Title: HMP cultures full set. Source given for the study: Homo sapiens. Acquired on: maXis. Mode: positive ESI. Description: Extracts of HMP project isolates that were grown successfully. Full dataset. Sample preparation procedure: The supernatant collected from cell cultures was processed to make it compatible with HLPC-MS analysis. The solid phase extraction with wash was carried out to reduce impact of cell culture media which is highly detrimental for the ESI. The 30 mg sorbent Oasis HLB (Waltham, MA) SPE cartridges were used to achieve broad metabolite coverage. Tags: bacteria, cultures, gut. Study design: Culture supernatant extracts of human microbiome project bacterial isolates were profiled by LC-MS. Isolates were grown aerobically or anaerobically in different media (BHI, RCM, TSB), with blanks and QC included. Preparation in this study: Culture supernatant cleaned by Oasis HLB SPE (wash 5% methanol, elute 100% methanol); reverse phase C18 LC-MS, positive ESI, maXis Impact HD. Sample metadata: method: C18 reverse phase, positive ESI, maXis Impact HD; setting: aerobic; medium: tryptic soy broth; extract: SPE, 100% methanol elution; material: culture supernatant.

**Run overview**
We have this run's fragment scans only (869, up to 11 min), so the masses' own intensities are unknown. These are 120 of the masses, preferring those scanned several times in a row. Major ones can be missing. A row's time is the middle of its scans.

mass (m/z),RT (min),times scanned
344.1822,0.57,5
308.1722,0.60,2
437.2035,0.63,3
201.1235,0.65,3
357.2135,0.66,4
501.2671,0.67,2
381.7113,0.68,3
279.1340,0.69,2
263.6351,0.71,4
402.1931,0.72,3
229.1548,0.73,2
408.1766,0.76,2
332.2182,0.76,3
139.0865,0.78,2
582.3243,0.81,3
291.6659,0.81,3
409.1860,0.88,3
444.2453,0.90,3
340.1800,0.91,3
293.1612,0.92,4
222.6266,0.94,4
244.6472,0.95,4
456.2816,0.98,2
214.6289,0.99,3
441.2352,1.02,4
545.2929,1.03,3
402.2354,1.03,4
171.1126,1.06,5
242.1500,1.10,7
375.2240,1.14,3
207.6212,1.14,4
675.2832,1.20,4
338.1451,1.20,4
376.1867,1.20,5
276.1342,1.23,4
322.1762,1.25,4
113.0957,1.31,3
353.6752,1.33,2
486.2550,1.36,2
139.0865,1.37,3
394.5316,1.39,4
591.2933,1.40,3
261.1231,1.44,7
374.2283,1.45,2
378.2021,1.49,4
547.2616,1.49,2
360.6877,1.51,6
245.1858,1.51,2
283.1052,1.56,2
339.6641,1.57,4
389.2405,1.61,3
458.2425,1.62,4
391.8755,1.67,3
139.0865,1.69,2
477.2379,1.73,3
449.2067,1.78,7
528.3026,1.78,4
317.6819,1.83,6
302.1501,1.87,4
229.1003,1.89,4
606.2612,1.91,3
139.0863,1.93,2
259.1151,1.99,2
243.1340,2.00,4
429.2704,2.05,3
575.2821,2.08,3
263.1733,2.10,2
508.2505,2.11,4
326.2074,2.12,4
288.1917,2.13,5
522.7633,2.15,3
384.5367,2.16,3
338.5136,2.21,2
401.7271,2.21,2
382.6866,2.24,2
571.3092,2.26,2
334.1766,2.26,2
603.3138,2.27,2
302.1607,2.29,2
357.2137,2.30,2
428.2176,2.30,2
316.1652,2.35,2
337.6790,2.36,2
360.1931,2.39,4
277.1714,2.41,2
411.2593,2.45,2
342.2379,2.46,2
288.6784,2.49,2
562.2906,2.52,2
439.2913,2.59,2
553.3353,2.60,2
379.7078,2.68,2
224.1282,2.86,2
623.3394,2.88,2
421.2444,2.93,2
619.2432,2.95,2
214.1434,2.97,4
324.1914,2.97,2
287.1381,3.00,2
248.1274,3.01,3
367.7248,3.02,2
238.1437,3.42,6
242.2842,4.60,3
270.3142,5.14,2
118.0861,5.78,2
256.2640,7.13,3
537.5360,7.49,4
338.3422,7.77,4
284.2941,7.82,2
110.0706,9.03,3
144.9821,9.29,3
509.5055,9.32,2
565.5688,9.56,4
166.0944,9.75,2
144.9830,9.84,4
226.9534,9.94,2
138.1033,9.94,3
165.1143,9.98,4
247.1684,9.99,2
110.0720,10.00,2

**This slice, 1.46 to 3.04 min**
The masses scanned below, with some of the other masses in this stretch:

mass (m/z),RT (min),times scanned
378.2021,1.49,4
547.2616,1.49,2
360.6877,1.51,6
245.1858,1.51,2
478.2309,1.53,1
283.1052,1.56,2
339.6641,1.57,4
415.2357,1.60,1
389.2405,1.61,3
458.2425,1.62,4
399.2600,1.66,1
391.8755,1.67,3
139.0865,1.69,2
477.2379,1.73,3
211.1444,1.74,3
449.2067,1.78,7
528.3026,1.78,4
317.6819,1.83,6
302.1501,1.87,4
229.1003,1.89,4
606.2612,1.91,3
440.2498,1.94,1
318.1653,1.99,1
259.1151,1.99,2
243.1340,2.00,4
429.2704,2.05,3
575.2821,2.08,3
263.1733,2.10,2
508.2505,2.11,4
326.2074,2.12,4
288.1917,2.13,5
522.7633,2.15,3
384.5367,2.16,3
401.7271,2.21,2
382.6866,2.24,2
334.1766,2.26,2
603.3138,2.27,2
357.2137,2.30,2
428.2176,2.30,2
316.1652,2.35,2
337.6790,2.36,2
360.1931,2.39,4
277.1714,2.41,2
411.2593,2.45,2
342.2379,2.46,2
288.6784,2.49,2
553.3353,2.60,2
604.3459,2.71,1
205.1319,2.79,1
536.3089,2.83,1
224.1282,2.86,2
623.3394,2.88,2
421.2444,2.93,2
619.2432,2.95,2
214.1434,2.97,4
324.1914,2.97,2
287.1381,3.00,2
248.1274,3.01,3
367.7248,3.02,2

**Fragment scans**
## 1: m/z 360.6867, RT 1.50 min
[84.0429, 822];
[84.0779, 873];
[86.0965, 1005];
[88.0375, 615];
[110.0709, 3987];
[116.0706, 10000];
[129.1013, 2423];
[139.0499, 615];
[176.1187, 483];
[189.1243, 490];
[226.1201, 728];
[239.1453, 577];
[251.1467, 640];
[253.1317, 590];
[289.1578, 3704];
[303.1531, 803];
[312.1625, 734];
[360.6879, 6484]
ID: Fragments with one fitting formula: 116.0706 C5H10NO2+, 86.0965 C5H12N+.

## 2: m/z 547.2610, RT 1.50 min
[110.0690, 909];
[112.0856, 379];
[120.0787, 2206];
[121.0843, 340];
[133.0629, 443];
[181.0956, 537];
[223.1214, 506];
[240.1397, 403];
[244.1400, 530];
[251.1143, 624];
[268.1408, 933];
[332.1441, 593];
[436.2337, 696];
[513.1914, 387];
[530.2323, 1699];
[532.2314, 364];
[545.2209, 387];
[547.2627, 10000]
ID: Likely formula C24H34N8O7 ([M+H]+, ion C24H35N8O7+). This scan alone may not settle the call. Estimated probability 0.84.
Structure candidates for C24H34N8O7 [M+H]+, most likely first:
  N=C(N)NCCCC(NC(=O)C1CCC(=O)N1)C(=O)NC(Cc1ccccc1)C(=O)NC(CC(N)=O)C(=O)O (in silico): 0.14
  not listed: 0.86
Peak assignments:
  547.2627: C24H35N8O7+ precursor
  530.2323: C24H32N7O7+ (loss of NH3)
  268.1408: C11H18N5O3+
  251.1143: C11H15N4O3+
  244.1400: C9H18N5O3+
  223.1214: C15H15N2+
  133.0629: C7H7N3+•
  112.0856: C5H10N3+

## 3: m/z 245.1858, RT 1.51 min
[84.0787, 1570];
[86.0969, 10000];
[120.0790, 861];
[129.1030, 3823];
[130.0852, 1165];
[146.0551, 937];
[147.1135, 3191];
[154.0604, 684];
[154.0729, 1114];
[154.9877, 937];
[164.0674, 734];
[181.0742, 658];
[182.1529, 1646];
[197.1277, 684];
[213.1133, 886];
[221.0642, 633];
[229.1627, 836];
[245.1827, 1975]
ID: Likely formula C12H24N2O3 ([M+H]+, ion C12H25N2O3+). Estimated probability 0.81. Likely class: Carboxylic acids and derivatives.
Peak assignments:
  245.1827: C12H25N2O3+ precursor
  197.1277: C10H17N2O2+
  182.1529: C11H20NO+ (loss of CH5NO2)
  147.1135: C6H15N2O2+ (loss of C6H10O)
  130.0852: C6H12NO2+ (loss of C6H13NO)
  129.1030: C6H13N2O+ (loss of C6H12O2)
  86.0969: C5H12N+ (loss of C7H13NO3)

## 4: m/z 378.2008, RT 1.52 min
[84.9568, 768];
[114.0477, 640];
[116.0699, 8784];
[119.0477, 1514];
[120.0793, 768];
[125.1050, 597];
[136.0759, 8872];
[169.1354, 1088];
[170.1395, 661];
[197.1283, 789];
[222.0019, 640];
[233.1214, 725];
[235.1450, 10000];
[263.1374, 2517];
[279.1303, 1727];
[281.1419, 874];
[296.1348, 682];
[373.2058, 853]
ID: Tentatively Val-Tyr-Pro, CC(C)C(N)C(=O)NC(Cc1ccc(O)cc1)C(=O)N1CCCC1C(=O)O or a related isomer (C19H27N3O5, [M+H]+). Estimated probability 0.51.
Structure candidates for C19H27N3O5 [M+H]+, most likely first:
  Val-Tyr-Pro, CC(C)C(N)C(=O)NC(Cc1ccc(O)cc1)C(=O)N1CCCC1C(=O)O: 0.34
  Tyr-Val-Pro, CC(C)C(NC(=O)C(N)Cc1ccc(O)cc1)C(=O)N1CCCC1C(=O)O: 0.09
  not listed: 0.57
Peak assignments:
  263.1374: C14H19N2O3+ (loss of C5H9NO2)
  235.1450: C13H19N2O2+ (loss of C6H9NO3)
  197.1283: C10H17N2O2+ (loss of C9H11NO3)
  136.0759: C8H10NO+
  120.0793: C8H10N+
  116.0699: C5H10NO2+

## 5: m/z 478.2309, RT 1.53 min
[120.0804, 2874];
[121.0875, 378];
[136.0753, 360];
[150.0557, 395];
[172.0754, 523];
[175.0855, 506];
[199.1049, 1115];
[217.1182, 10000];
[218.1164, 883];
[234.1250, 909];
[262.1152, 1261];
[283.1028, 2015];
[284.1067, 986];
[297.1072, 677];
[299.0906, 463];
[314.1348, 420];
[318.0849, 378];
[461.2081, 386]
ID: Likely formula C22H31N5O7 ([M+H]+, ion C22H32N5O7+). Estimated probability 0.93. Likely class: Polypeptides.
Structure candidates for C22H31N5O7 [M+H]+, most likely first:
  CC(O)C(NC(=O)C1CCCN1C(=O)C(CC(N)=O)NC(=O)C(N)Cc1ccccc1)C(=O)O (in silico): 0.20
  not listed: 0.80
Peak assignments:
  314.1348: C13H20N3O6+ (loss of C9H12N2O)
  299.0906: C17H15O5+ (loss of C5H17N5O2)
  297.1072: C13H17N2O6+ (loss of C9H15N3O)
  283.1028: C11H15N4O5+ (loss of C11H17NO2)
  218.1164: C13H16NO2+
  217.1182: C9H17N2O4+
  199.1049: C7H13N5O2+•
  175.0855: C10H11N2O+
  172.0754: C11H10NO+
  120.0804: C8H10N+

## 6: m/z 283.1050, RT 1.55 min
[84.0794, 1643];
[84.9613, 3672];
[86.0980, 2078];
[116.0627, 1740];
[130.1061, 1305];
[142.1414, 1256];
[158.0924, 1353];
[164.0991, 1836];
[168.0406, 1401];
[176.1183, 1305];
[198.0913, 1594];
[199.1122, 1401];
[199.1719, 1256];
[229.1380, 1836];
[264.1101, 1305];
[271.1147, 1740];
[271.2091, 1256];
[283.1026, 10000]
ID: Ion formula C14H16N2NaO3+; adduct and structure open. Another ion of the same compound would help confirm this.

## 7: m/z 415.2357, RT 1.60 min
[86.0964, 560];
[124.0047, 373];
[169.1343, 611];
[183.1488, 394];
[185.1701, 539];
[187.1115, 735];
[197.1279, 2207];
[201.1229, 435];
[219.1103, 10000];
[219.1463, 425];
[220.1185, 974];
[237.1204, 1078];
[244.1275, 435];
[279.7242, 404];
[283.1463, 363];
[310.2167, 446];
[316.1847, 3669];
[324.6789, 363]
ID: Fragments with one fitting formula: 169.1343 C9H17N2O+, 86.0964 C5H12N+.

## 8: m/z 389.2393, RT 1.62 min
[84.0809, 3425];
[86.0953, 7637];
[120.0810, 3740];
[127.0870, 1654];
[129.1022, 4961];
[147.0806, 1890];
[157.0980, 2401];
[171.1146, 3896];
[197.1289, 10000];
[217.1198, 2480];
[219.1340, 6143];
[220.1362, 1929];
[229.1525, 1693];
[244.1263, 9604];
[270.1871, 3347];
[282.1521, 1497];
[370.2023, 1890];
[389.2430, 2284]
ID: Likely formula C17H32N4O6 ([M+H]+, ion C17H33N4O6+). This scan alone may not settle the call. Estimated probability 0.92.
Peak assignments:
  229.1525: C11H21N2O3+ (loss of C6H12N2O3)
  219.1340: C9H19N2O4+ (loss of C8H14N2O2)
  197.1289: C10H17N2O2+ (loss of C7H16N2O4)
  147.0806: C10H11O+
  129.1022: C6H13N2O+
  127.0870: C6H11N2O+
  120.0810: C8H10N+
  86.0953: C5H12N+
  84.0809: C5H10N+

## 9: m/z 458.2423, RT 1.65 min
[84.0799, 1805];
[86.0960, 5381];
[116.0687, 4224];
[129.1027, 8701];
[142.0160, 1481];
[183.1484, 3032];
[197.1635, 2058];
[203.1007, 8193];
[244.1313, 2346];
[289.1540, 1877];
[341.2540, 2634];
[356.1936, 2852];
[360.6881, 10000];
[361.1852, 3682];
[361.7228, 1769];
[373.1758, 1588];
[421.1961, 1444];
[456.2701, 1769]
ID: Fragments with one fitting formula: 129.1027 C6H13N2O+, 86.0960 C5H12N+, 84.0799 C5H10N+.

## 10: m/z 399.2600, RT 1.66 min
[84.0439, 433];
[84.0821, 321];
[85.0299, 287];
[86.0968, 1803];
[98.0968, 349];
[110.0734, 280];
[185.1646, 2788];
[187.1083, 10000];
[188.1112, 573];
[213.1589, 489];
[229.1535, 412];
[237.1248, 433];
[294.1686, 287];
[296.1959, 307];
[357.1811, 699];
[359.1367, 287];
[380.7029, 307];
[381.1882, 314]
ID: Likely formula C19H34N4O5 ([M+H]+, ion C19H35N4O5+). Estimated probability 0.78. Likely class: Polypeptides.
Structure candidates for C19H34N4O5 [M+H]+, most likely first:
  CCC(C)C(NC(=O)C(N)C(C)C)C(=O)N1CCCC1C(=O)NC(C)C(=O)O (in silico): 0.07
  CC(C)CC(N)C(=O)NC(C(=O)N1CCCC1C(=O)NC(C)C(=O)O)C(C)C (in silico): 0.05
  CCC(C)C(N)C(=O)NC(C(=O)N1CCCC1C(=O)NC(C)C(=O)O)C(C)C (in silico): 0.03
  CC(C)CC(NC(=O)C(N)C(C)C)C(=O)N1CCCC1C(=O)NC(C)C(=O)O (in silico): 0.03
  not listed: 0.82
Peak assignments:
  237.1248: C17H17O+
  229.1535: C11H21N2O3+ (loss of C8H14N2O2)
  213.1589: C11H21N2O2+ (loss of C8H14N2O3)
  187.1083: C8H15N2O3+
  185.1646: C10H21N2O+
  86.0968: C5H12N+
  84.0439: C4H6NO+

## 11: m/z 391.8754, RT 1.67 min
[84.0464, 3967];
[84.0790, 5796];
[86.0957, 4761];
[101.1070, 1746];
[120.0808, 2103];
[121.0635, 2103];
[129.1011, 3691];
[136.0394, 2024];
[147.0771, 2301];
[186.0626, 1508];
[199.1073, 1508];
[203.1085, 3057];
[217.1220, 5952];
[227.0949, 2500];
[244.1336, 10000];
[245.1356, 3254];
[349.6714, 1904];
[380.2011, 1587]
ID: Fragments with one fitting formula: 120.0808 C8H10N+, 101.1070 C5H13N2+, 86.0957 C5H12N+.

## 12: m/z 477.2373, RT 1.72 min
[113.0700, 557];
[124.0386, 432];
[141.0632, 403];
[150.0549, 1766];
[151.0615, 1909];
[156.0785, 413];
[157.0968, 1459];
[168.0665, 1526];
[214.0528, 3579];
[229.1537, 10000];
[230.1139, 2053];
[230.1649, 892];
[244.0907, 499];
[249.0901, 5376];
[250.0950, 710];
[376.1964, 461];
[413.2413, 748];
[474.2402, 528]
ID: Likely formula C20H36N4O7S ([M+H]+, ion C20H37N4O7S+). Estimated probability 0.70.
Peak assignments:
  230.1649: C14H20N3+
  230.1139: C9H16N3O4+
  229.1537: C11H21N2O3+
  214.0528: C9H12NO3S+
  157.0968: C7H13N2O2+
  151.0615: C6H7N4O+
  150.0549: C8H8NO2+
  124.0386: C6H6NO2+
  113.0700: C5H9N2O+

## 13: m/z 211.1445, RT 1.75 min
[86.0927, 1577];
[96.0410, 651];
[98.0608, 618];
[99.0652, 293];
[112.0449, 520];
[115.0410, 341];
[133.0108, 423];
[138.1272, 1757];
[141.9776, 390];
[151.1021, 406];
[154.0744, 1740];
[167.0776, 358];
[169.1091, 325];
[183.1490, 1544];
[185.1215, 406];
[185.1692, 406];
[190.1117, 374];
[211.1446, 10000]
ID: Likely formula C11H18N2O2 ([M+H]+, ion C11H19N2O2+).

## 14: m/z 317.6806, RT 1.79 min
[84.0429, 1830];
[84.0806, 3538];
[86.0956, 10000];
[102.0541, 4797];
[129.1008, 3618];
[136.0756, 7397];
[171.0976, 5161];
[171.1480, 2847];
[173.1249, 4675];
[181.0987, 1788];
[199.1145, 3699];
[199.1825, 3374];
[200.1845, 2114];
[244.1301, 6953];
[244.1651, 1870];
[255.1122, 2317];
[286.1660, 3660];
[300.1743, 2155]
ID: Fragments with one fitting formula: 102.0541 C4H8NO2+, 86.0956 C5H12N+, 84.0806 C5H10N+.

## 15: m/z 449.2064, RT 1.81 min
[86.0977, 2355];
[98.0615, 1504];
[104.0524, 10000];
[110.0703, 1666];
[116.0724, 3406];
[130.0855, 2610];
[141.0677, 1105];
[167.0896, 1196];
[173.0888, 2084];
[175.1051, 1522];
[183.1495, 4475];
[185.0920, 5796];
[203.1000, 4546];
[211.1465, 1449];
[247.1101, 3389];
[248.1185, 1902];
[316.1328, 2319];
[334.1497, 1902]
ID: Likely formula C18H32N4O7S ([M+H]+, ion C18H33N4O7S+). Estimated probability 0.95. Likely class: Carboxylic acids and derivatives.
Structure candidates for C18H32N4O7S [M+H]+, most likely first:
  CSCCC(NC(=O)C(NC(=O)C(N)C(C)O)C(C)O)C(=O)N1CCCC1C(=O)O: 0.47
  not listed: 0.53
Peak assignments:
  316.1328: C13H22N3O4S+ (loss of C5H11NO3)
  247.1101: C10H19N2O3S+
  211.1465: C16H19+
  185.0920: C8H13N2O3+
  183.1495: C10H19N2O+
  130.0855: C6H12NO2+
  110.0703: C5H8N3+
  104.0524: C4H10NS+

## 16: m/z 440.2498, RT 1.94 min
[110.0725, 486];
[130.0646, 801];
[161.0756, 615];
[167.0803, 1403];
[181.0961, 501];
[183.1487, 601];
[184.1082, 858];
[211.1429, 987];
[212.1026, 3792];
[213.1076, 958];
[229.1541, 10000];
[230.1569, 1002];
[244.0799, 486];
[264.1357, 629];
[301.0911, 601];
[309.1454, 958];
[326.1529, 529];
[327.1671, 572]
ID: Likely formula C20H33N5O6 ([M+H]+, ion C20H34N5O6+). This scan alone may not settle the call. Estimated probability 0.82.
Peak assignments:
  309.1454: C15H21N2O5+ (loss of C5H13N3O)
  244.0799: C10H14NO6+ (loss of C10H20N4)
  229.1541: C11H21N2O3+
  212.1026: C9H14N3O3+
  211.1429: C11H19N2O2+
  184.1082: C8H14N3O2+
  183.1487: C10H19N2O+
  181.0961: C9H13N2O2+
  167.0803: C8H11N2O2+
  130.0646: C9H8N+

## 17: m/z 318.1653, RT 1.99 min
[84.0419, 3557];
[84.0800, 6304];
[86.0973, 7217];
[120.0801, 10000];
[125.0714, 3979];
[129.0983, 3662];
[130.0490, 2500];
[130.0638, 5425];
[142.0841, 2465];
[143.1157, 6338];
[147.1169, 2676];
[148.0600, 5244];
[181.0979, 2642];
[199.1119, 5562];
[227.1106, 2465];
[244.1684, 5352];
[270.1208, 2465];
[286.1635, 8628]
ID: Tentative composition C13H24N3O6+. Possibly formed in the source. Estimated probability 0.68.
Peak assignments:
  270.1208: C12H18N2O5+•
  181.0979: C9H13N2O2+ (loss of C4H11NO4)
  148.0600: C5H10NO4+ (loss of C8H14N2O2)
  147.1169: C11H15+ (loss of C2H9N3O6)
  130.0638: C9H8N+
  130.0490: C5H8NO3+ (loss of C8H16N2O3)
  125.0714: C6H9N2O+ (loss of C7H15NO5)
  120.0801: C8H10N+ (loss of C5H14N2O6)
  86.0973: C5H12N+
  84.0800: C5H10N+

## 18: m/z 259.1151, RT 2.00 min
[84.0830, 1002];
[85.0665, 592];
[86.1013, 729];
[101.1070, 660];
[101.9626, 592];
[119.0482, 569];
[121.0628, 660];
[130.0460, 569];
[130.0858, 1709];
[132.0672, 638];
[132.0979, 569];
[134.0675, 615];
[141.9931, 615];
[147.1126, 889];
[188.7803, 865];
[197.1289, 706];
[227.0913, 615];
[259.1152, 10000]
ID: Fragments with one fitting formula: 101.1070 C5H13N2+.

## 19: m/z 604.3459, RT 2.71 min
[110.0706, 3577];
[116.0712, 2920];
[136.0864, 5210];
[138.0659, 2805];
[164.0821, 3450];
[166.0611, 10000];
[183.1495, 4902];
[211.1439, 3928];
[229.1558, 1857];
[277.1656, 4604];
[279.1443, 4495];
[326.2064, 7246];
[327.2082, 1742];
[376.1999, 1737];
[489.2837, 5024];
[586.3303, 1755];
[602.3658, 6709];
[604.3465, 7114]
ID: Likely formula C29H45N7O7 ([M+H]+, ion C29H46N7O7+). Estimated probability 0.94.
Peak assignments:
  604.3465: C29H46N7O7+ precursor
  586.3303: C29H44N7O6+ (loss of H2O)
  229.1558: C11H21N2O3+
  211.1439: C11H19N2O2+
  183.1495: C10H19N2O+
  166.0611: C7H8N3O2+
  164.0821: C8H10N3O+
  138.0659: C6H8N3O+
  136.0864: C7H10N3+
  116.0712: C5H10NO2+
  110.0706: C5H8N3+

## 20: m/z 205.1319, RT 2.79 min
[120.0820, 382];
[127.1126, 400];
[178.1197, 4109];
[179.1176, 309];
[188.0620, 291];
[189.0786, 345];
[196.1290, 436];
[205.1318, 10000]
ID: Ion formula C10H18N2NaO+; adduct and structure open. Estimated probability 0.94.
Peak assignments:
  205.1318: C10H18N2NaO+ precursor
  178.1197: C9H17NNaO+ (loss of HCN)

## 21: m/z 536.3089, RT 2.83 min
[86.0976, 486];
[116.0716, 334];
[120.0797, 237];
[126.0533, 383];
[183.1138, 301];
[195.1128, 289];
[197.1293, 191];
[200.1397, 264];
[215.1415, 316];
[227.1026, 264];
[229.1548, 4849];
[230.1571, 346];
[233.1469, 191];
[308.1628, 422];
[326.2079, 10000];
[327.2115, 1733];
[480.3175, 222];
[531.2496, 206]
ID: Likely formula C26H41N5O7 ([M+H]+, ion C26H42N5O7+). Estimated probability 0.91. Likely class: Polypeptides.
Structure candidates for C26H41N5O7 [M+H]+, most likely first:
  CC(C)CC(NC(=O)C1CCCN1C(=O)C1CCCN1C(=O)C(NC(=O)C1CCC(=O)N1)C(C)C)C(=O)O (in silico): 0.08
  CCC(C)C(NC(=O)C1CCCN1C(=O)C1CCCN1C(=O)C(NC(=O)C1CCC(=O)N1)C(C)C)C(=O)O (in silico): 0.05
  not listed: 0.87
Peak assignments:
  229.1548: C11H21N2O3+

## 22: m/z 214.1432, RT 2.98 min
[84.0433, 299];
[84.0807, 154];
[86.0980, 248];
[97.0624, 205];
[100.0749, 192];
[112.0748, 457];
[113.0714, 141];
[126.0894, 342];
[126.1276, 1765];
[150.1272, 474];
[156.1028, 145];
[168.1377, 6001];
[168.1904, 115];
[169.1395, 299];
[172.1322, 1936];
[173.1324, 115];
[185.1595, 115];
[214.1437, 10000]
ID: Likely formula C11H19NO3 ([M+H]+, ion C11H20NO3+). Estimated probability 0.95.
Structure candidates for C11H19NO3 [M+H]+, most likely first:
  4-methyl-2-[[(Z)-4-oxopent-2-en-2-yl]amino]pentanoic acid, CC(=O)C=C(C)NC(CC(C)C)C(=O)O: 0.30
  CCC(C)C(NC(C)=CC(C)=O)C(=O)O (in silico): 0.03
  not listed: 0.67
Peak assignments:
  214.1437: C11H20NO3+ precursor
  172.1322: C9H18NO2+ (loss of C2H2O)
  168.1377: C10H18NO+ (loss of CH2O2)
  150.1272: C10H16N+ (loss of CH2O2 + H2O)
  126.1276: C8H16N+ (loss of C3H4O3)
  112.0748: C6H10NO+ (loss of C5H10O2)
  84.0433: C4H6NO+ (loss of C7H14O2)

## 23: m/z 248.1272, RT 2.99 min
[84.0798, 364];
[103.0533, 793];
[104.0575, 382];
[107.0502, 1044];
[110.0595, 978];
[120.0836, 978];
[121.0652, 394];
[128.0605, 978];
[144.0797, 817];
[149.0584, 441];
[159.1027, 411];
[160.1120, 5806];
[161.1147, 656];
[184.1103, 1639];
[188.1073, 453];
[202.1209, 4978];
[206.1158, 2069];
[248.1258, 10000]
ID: Likely formula C14H17NO3 ([M+H]+, ion C14H18NO3+). Estimated probability 0.94.
Structure candidates for C14H17NO3 [M+H]+, most likely first:
  2-(4-oxopent-2-en-2-ylamino)-3-phenylpropanoic acid, CC(=O)C=C(C)NC(Cc1ccccc1)C(=O)O: 0.45
  not listed: 0.55
Peak assignments:
  248.1258: C14H18NO3+ precursor
  206.1158: C12H16NO2+ (loss of C2H2O)
  202.1209: C13H16NO+ (loss of CH2O2)
  188.1073: C12H14NO+ (loss of C2H4O2)
  184.1103: C13H14N+ (loss of CH2O2 + H2O)
  160.1120: C11H14N+ (loss of C3H4O3)
  149.0584: C9H9O2+ (loss of C5H9NO)
  144.0797: C10H10N+ (loss of C4H8O3)
  128.0605: C10H8+•
  121.0652: C8H9O+ (loss of C6H9NO2)
  110.0595: C6H8NO+ (loss of C8H10O2)
  103.0533: C8H7+ (loss of C6H11NO3)
  84.0798: C5H10N+ (loss of C9H8O3)

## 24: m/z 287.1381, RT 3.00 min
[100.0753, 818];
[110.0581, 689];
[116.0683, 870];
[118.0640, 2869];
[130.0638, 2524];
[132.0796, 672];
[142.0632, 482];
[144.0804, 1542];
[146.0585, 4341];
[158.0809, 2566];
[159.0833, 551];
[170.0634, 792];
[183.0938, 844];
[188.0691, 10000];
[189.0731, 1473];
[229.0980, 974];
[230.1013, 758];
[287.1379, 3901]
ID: Likely formula C16H18N2O3 ([M+H]+, ion C16H19N2O3+). Estimated probability 0.97.
Structure candidates for C16H18N2O3 [M+H]+, most likely first:
  CC(=O)C=C(C)NC(Cc1c[nH]c2ccccc12)C(=O)O: 0.49
  not listed: 0.51
Peak assignments:
  287.1379: C16H19N2O3+ precursor
  229.0980: C13H13N2O2+ (loss of C3H6O)
  188.0691: C11H10NO2+ (loss of C5H9NO)
  158.0809: C7H12NO3+ (loss of C9H7N)
  146.0585: C9H8NO+ (loss of C7H11NO2)
  144.0804: C10H10N+ (loss of C6H9NO3)
  132.0796: C9H10N+ (loss of C7H9NO3)
  130.0638: C9H8N+ (loss of C7H11NO3)
  118.0640: C8H8N+ (loss of C8H11NO3)
  100.0753: C5H10NO+ (loss of C11H9NO2)

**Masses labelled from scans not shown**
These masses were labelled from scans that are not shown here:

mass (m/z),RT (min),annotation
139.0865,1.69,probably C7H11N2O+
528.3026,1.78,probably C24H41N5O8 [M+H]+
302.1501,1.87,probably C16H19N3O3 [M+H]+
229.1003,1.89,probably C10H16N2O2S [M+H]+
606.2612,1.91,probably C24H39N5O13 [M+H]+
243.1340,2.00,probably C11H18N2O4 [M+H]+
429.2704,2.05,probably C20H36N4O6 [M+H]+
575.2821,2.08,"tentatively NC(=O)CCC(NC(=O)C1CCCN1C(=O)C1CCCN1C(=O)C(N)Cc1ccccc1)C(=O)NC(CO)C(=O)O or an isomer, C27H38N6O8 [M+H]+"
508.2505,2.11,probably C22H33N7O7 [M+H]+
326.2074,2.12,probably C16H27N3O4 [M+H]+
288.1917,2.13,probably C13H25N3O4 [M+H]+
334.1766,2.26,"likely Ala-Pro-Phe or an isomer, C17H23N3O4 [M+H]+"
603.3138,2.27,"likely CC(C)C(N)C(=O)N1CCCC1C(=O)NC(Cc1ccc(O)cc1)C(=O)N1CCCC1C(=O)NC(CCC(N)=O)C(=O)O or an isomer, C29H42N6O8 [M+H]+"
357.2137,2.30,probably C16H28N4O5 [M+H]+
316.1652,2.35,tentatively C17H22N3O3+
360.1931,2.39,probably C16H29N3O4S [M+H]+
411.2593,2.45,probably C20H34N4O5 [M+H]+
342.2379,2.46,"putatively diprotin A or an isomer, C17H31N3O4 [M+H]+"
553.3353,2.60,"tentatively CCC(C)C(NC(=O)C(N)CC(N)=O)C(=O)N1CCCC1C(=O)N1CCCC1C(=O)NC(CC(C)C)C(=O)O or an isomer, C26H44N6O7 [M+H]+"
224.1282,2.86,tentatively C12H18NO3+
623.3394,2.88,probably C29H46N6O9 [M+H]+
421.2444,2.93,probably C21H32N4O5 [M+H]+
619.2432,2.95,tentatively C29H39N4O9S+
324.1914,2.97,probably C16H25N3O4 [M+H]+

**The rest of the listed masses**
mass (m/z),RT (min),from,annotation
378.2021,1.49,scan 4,"tentatively Val-Tyr-Pro or an isomer, C19H27N3O5 [M+H]+"
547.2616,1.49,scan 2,probably C24H34N8O7 [M+H]+
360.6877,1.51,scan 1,unknown
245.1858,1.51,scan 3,probably C12H24N2O3 [M+H]+
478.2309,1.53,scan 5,probably C22H31N5O7 [M+H]+
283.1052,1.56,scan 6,probably C14H16N2NaO3+
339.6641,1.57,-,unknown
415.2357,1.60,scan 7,unknown
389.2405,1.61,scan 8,probably C17H32N4O6 [M+H]+
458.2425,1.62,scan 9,unknown
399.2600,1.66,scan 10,probably C19H34N4O5 [M+H]+
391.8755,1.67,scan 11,unknown
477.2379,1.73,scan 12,probably C20H36N4O7S [M+H]+
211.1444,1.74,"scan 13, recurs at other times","probably C11H18N2O2 [M+H]+ (perhaps background, or a peak's tail)"
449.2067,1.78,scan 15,probably C18H32N4O7S [M+H]+
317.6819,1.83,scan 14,unknown
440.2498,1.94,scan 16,probably C20H33N5O6 [M+H]+
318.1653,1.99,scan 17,tentatively C13H24N3O6+
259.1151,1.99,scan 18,unknown
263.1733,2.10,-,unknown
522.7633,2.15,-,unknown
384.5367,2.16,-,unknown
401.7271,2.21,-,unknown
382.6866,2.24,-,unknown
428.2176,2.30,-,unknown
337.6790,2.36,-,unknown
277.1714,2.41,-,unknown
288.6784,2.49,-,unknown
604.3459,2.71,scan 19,probably C29H45N7O7 [M+H]+
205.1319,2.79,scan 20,C10H18N2NaO+
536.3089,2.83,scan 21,probably C26H41N5O7 [M+H]+
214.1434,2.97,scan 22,probably C11H19NO3 [M+H]+
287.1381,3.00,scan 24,probably C16H18N2O3 [M+H]+
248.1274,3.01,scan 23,probably C14H17NO3 [M+H]+
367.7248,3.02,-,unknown